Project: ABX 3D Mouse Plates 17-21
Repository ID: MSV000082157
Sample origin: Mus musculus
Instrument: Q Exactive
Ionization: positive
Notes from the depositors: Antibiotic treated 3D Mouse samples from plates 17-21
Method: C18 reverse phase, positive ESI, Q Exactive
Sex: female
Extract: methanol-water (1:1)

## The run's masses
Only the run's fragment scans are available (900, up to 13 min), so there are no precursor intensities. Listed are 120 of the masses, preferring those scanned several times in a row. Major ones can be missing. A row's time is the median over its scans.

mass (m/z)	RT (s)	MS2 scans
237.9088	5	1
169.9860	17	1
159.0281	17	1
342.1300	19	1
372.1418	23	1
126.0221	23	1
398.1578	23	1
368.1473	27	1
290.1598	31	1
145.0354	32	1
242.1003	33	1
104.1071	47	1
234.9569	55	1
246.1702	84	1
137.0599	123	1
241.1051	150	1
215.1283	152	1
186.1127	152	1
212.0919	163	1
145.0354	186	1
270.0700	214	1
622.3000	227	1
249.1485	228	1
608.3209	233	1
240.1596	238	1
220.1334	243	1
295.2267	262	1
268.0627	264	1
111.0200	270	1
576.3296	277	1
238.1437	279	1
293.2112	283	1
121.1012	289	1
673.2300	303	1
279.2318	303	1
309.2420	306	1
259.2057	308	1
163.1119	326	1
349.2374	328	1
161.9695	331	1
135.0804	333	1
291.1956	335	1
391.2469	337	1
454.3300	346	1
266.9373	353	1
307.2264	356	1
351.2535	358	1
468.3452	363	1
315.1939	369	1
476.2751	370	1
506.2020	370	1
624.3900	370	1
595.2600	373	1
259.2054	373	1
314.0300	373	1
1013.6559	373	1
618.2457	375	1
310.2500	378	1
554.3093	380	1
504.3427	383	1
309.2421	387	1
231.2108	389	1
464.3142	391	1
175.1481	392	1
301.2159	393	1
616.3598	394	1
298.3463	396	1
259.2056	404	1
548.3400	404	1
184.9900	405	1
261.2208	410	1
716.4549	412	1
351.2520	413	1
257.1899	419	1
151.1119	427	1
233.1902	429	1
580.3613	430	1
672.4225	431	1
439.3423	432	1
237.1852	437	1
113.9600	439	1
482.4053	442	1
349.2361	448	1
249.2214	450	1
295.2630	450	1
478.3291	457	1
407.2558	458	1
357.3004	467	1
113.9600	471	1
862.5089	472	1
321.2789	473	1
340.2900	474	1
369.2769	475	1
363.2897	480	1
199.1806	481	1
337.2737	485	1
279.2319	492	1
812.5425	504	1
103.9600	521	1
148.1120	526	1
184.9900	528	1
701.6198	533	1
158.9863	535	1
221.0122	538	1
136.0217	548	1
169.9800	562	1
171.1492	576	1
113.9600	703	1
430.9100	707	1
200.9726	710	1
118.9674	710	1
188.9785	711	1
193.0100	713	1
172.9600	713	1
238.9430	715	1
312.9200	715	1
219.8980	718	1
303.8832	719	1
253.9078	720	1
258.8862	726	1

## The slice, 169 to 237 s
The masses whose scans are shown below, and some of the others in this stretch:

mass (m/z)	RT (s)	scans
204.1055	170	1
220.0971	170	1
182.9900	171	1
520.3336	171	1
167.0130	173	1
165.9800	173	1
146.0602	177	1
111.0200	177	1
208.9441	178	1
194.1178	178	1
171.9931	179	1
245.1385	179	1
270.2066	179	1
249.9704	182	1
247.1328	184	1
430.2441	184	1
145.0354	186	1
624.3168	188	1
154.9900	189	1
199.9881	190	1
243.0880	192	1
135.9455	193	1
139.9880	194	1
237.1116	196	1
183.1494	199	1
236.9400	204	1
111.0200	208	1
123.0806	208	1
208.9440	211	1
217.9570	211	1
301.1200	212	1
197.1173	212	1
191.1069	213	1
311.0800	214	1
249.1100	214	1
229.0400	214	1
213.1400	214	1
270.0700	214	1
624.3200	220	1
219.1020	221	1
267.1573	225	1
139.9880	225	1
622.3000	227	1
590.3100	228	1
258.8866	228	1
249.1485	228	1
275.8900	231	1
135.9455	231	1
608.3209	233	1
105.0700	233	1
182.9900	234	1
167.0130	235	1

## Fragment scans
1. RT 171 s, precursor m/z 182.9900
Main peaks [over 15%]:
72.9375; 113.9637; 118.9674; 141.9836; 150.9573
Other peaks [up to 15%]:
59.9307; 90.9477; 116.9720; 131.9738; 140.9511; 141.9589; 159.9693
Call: Likely inorganic or metal-containing ion.

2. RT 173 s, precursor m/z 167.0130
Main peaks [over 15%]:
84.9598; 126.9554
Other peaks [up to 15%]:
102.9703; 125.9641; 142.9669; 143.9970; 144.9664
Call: Likely inorganic or metal-containing ion.

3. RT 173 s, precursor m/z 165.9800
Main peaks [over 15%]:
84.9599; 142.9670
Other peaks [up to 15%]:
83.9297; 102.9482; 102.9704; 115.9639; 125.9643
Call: Likely inorganic or metal-containing ion.

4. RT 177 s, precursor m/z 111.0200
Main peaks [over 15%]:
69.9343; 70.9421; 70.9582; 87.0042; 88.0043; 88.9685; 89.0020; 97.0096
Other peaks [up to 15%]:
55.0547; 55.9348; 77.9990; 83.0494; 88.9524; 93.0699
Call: Likely inorganic or metal-containing ion. A better scan would help confirm this.

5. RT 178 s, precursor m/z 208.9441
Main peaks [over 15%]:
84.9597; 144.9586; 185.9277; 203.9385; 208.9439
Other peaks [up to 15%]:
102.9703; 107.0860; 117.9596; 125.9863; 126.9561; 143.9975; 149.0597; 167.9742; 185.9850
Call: Likely inorganic or metal-containing ion.

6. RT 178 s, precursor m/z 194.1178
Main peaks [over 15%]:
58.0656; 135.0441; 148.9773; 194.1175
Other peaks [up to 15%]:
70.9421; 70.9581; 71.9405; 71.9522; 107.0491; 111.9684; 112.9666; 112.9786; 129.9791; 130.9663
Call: [M]+ of C11H16NO2; best candidate, uncertain: (4-carboxyphenyl)methyl-trimethylazanium, C[N+](C)(C)Cc1ccc(C(=O)O)cc1.
Peak formulas, by exact mass: 194.1175 = precursor; 135.0441 = C8H7O2+ (loss of C3H9N); 107.0491 = C7H7O+ (loss of C4H9NO); 58.0656 = C3H8N+ (loss of C8H8O2)
Chance of each structure for C11H16NO2 [M]+: (4-carboxyphenyl)methyl-trimethylazanium, C[N+](C)(C)Cc1ccc(C(=O)O)cc1 (0.53); not listed (0.47)

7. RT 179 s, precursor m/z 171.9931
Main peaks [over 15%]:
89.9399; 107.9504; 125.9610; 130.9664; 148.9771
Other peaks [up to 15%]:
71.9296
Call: Likely inorganic or metal-containing ion.

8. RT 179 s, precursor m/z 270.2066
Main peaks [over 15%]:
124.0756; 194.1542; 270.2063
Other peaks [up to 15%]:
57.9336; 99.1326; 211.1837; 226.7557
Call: Tentative composition C15H28NO3+.
Peak formulas, by exact mass: 270.2063 = precursor; 194.1542 = C12H20NO+ (loss of C3H8O2); 124.0756 = C7H10NO+ (loss of C8H18O2)
Chance of each structure for C15H27NO3 [M+H]+: CCCCC1CCN2CC3OC(C)(C)OC3C2C1O (0.09); COCCOCCCC(=O)C1CC2CCC(C1)N2C (0.04); COCCOCCCC(=O)C1CC2CCCC(C1)N2 (0.03); not listed (0.84)

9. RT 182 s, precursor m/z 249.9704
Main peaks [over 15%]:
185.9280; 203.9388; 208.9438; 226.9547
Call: Likely inorganic or metal-containing ion.

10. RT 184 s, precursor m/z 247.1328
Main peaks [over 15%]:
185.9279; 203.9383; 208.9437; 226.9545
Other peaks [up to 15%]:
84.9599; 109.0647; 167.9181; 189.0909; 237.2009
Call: Tentative composition C15H19O3+. Another ion of the same compound would help confirm this. Much of the strong signal is not assigned to this ion.

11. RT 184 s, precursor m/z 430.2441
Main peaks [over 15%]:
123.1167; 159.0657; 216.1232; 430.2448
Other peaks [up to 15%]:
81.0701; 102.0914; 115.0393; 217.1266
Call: [M+H]+ of C21H35NO8, probably COC(=O)CCC(=O)OCCN1C(C)(C)CC(OC(=O)CCC(=O)OC)CC1(C)C. Likely class: Carboxylic acids and derivatives.
Peak formulas, by exact mass: 430.2448 = precursor; 216.1232 = C10H18NO4+; 159.0657 = C7H11O4+ (*CCOC(=O)CCC(=O)OC); 123.1167 = C9H15+; 115.0393 = C5H7O3+ (*C(=O)CCC(=O)OC); 102.0914 = C5H12NO+; 81.0701 = C6H9+
Chance of each structure for C21H35NO8 [M+H]+: COC(=O)CCC(=O)OCCN1C(C)(C)CC(OC(=O)CCC(=O)OC)CC1(C)C (0.78); not listed (0.22)

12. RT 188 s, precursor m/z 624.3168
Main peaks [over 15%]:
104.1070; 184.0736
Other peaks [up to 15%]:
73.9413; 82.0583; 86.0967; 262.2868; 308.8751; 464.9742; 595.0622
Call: Tentative composition C28H51NO12P+.
Peak formulas, by exact mass: 184.0736 = C5H15NO4P+; 104.1070 = C5H14NO+; 86.0967 = C5H12N+

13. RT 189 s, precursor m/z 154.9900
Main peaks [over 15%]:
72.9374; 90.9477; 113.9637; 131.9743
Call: Likely inorganic or metal-containing ion.

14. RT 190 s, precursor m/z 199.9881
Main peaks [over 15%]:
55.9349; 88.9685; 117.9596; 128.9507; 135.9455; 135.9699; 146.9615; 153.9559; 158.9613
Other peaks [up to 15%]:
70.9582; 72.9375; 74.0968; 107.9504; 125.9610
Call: Likely inorganic or metal-containing ion.

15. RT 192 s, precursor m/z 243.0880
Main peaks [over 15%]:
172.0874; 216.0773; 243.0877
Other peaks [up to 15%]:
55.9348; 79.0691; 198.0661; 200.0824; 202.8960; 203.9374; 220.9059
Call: [M+H]+ of C12H10N4O2, probably lumichrome, Cc1cc2nc3[nH]c(=O)[nH]c(=O)c3nc2cc1C. Likely class: Pteridines and derivatives.
Peak formulas, by exact mass: 243.0877 = precursor; 216.0773 = C11H10N3O2+ (loss of HCN); 200.0824 = C11H10N3O+ (loss of HNCO); 198.0661 = C11H8N3O+ (loss of CH3NO); 172.0874 = C10H10N3+ (loss of C2HNO2)
Chance of each structure for C12H10N4O2 [M+H]+: lumichrome, Cc1cc2nc3[nH]c(=O)[nH]c(=O)c3nc2cc1C (0.73); Cc1cc(C)c2nc3c(=O)[nH][nH]c(=O)c3nc2c1 (0.03); not listed (0.24)

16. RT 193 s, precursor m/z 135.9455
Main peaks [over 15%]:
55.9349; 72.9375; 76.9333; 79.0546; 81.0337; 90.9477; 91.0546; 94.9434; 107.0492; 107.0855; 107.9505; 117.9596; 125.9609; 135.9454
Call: Likely inorganic or metal-containing ion.

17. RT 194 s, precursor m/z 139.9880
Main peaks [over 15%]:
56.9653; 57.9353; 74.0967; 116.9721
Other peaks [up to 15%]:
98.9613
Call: Likely inorganic or metal-containing ion.

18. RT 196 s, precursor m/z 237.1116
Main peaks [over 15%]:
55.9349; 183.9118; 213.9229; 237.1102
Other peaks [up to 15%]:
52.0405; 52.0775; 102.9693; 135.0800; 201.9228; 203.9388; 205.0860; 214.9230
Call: Likely inorganic or metal-containing ion.

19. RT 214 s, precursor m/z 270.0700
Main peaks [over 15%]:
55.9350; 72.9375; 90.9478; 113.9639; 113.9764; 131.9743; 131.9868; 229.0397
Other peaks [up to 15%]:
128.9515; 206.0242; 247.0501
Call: Likely iron adduct ion: FeC15H18O+.

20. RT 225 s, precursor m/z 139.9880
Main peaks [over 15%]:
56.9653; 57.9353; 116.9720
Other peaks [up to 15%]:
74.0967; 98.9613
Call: Likely inorganic or metal-containing ion.

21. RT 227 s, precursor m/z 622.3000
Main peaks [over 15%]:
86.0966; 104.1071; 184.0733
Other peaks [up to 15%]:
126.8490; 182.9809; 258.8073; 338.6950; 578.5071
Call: Low-mass fragments fit 104.1071 C5H14NO+, 86.0966 C5H12N+. Commonly read as 104.1071 (choline), though other structures fit. No formula scored well. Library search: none.

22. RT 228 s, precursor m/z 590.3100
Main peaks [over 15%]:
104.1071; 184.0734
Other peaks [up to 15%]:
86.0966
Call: Tentative composition C28H49NO10P+.
Peak formulas, by exact mass: 184.0734 = C5H15NO4P+; 104.1071 = C5H14NO+; 86.0966 = C5H12N+
Chance of each structure: 2-(prostaglandin G2)-glycero-3-phosphocholine, CCCCCC(C=CC1C2CC(OO2)C1CC=CCCCC(=O)OC(CO)COP(=O)([O-])OCC[N+](C)(C)C)OO as [M+H-H2O]+ (0.07); CCC=CCC(O)C=CC1C2CC(OO2)C1CC=CCCCC(=O)OC(CO)COP(=O)([O-])OCC[N+](C)(C)C as [M+H]+ (in silico) (0.04); not listed (0.89)

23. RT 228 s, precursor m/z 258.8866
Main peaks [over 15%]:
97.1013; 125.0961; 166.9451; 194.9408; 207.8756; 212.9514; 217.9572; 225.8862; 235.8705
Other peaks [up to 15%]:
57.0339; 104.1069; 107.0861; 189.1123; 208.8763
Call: Likely inorganic or metal-containing ion.

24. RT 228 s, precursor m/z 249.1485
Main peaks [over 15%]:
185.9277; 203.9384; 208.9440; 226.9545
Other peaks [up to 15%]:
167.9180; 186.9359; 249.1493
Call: Tentative composition C15H21O3+. A better scan would help confirm this. Much of the strong signal is not assigned to this ion.

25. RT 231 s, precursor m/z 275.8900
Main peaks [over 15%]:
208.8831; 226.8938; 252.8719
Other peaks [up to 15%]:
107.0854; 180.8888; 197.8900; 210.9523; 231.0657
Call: Likely inorganic or metal-containing ion.

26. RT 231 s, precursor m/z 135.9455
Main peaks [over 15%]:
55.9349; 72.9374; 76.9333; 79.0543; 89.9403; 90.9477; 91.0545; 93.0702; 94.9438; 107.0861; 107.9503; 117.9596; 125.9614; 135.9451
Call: Likely inorganic or metal-containing ion.

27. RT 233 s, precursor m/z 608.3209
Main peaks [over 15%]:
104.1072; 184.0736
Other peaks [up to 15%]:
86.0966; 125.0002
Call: Low-mass fragments fit 104.1072 C5H14NO+, 86.0966 C5H12N+. Commonly read as 104.1072 (choline), though other structures fit. Ranked ion formulas (unconfirmed): C28H51NO11P+ 0.29; C33H47NNaO8+ 0.15. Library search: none.

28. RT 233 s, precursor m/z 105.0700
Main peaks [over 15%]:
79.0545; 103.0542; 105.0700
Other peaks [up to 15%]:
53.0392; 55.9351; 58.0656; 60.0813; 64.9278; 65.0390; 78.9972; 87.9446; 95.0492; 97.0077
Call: The ion is C8H9+.

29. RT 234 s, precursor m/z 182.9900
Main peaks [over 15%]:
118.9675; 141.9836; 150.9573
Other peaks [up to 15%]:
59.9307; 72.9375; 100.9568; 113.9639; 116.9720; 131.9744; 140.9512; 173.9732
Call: Likely inorganic or metal-containing ion.

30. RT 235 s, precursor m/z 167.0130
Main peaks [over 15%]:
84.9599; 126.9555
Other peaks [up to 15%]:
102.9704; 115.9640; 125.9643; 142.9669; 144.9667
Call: Likely inorganic or metal-containing ion.

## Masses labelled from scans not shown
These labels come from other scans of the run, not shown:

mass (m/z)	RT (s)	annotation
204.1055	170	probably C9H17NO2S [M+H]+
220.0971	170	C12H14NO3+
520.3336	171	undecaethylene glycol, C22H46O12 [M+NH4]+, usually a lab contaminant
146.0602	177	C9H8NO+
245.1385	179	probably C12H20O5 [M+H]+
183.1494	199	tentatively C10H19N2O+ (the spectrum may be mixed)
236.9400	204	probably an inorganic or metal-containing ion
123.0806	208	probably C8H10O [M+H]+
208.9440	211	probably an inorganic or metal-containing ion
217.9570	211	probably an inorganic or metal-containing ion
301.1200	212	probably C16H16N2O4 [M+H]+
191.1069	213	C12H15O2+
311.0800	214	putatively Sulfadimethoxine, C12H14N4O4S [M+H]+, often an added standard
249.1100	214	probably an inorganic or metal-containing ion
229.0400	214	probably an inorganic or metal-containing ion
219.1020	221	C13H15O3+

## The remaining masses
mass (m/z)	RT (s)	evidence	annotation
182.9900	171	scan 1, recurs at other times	probably an inorganic or metal-containing ion (perhaps background, or a peak's tail)
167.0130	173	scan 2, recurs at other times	probably an inorganic or metal-containing ion (perhaps background, or a peak's tail)
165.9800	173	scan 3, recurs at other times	probably an inorganic or metal-containing ion (perhaps background, or a peak's tail)
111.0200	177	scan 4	probably an inorganic or metal-containing ion
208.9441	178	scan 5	probably an inorganic or metal-containing ion
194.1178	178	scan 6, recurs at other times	tentatively (4-carboxyphenyl)methyl-trimethylazanium, C11H16NO2 [M]+, usually a lab contaminant (perhaps background, or a peak's tail)
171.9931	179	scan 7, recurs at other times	probably an inorganic or metal-containing ion (perhaps background, or a peak's tail)
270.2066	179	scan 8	tentatively C15H28NO3+
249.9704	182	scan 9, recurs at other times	probably an inorganic or metal-containing ion (perhaps background, or a peak's tail)
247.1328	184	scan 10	tentatively C15H19O3+ (the spectrum may be mixed)
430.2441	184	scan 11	likely COC(=O)CCC(=O)OCCN1C(C)(C)CC(OC(=O)CCC(=O)OC)CC1(C)C, C21H35NO8 [M+H]+, usually a lab contaminant
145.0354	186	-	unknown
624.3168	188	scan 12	tentatively C28H51NO12P+
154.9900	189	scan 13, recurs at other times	probably an inorganic or metal-containing ion (perhaps background, or a peak's tail)
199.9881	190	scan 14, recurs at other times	probably an inorganic or metal-containing ion (perhaps background, or a peak's tail)
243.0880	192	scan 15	likely lumichrome, C12H10N4O2 [M+H]+
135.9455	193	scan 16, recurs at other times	probably an inorganic or metal-containing ion (perhaps background, or a peak's tail)
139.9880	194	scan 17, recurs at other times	probably an inorganic or metal-containing ion (perhaps background, or a peak's tail)
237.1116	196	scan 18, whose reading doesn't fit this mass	unknown
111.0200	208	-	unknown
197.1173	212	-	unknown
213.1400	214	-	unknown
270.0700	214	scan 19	probably an iron adduct ion
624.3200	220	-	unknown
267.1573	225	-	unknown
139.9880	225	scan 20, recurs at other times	probably an inorganic or metal-containing ion (perhaps background, or a peak's tail)
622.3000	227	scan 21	unknown
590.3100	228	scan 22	tentatively C28H49NO10P+
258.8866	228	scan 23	probably an inorganic or metal-containing ion
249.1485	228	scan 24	tentatively C15H21O3+ (the spectrum may be mixed)
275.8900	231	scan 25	probably an inorganic or metal-containing ion
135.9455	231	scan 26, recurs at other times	probably an inorganic or metal-containing ion (perhaps background, or a peak's tail)
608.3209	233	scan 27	unknown
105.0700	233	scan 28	probably C8H9+
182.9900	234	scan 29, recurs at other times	probably an inorganic or metal-containing ion (perhaps background, or a peak's tail)
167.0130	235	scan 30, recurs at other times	probably an inorganic or metal-containing ion (perhaps background, or a peak's tail)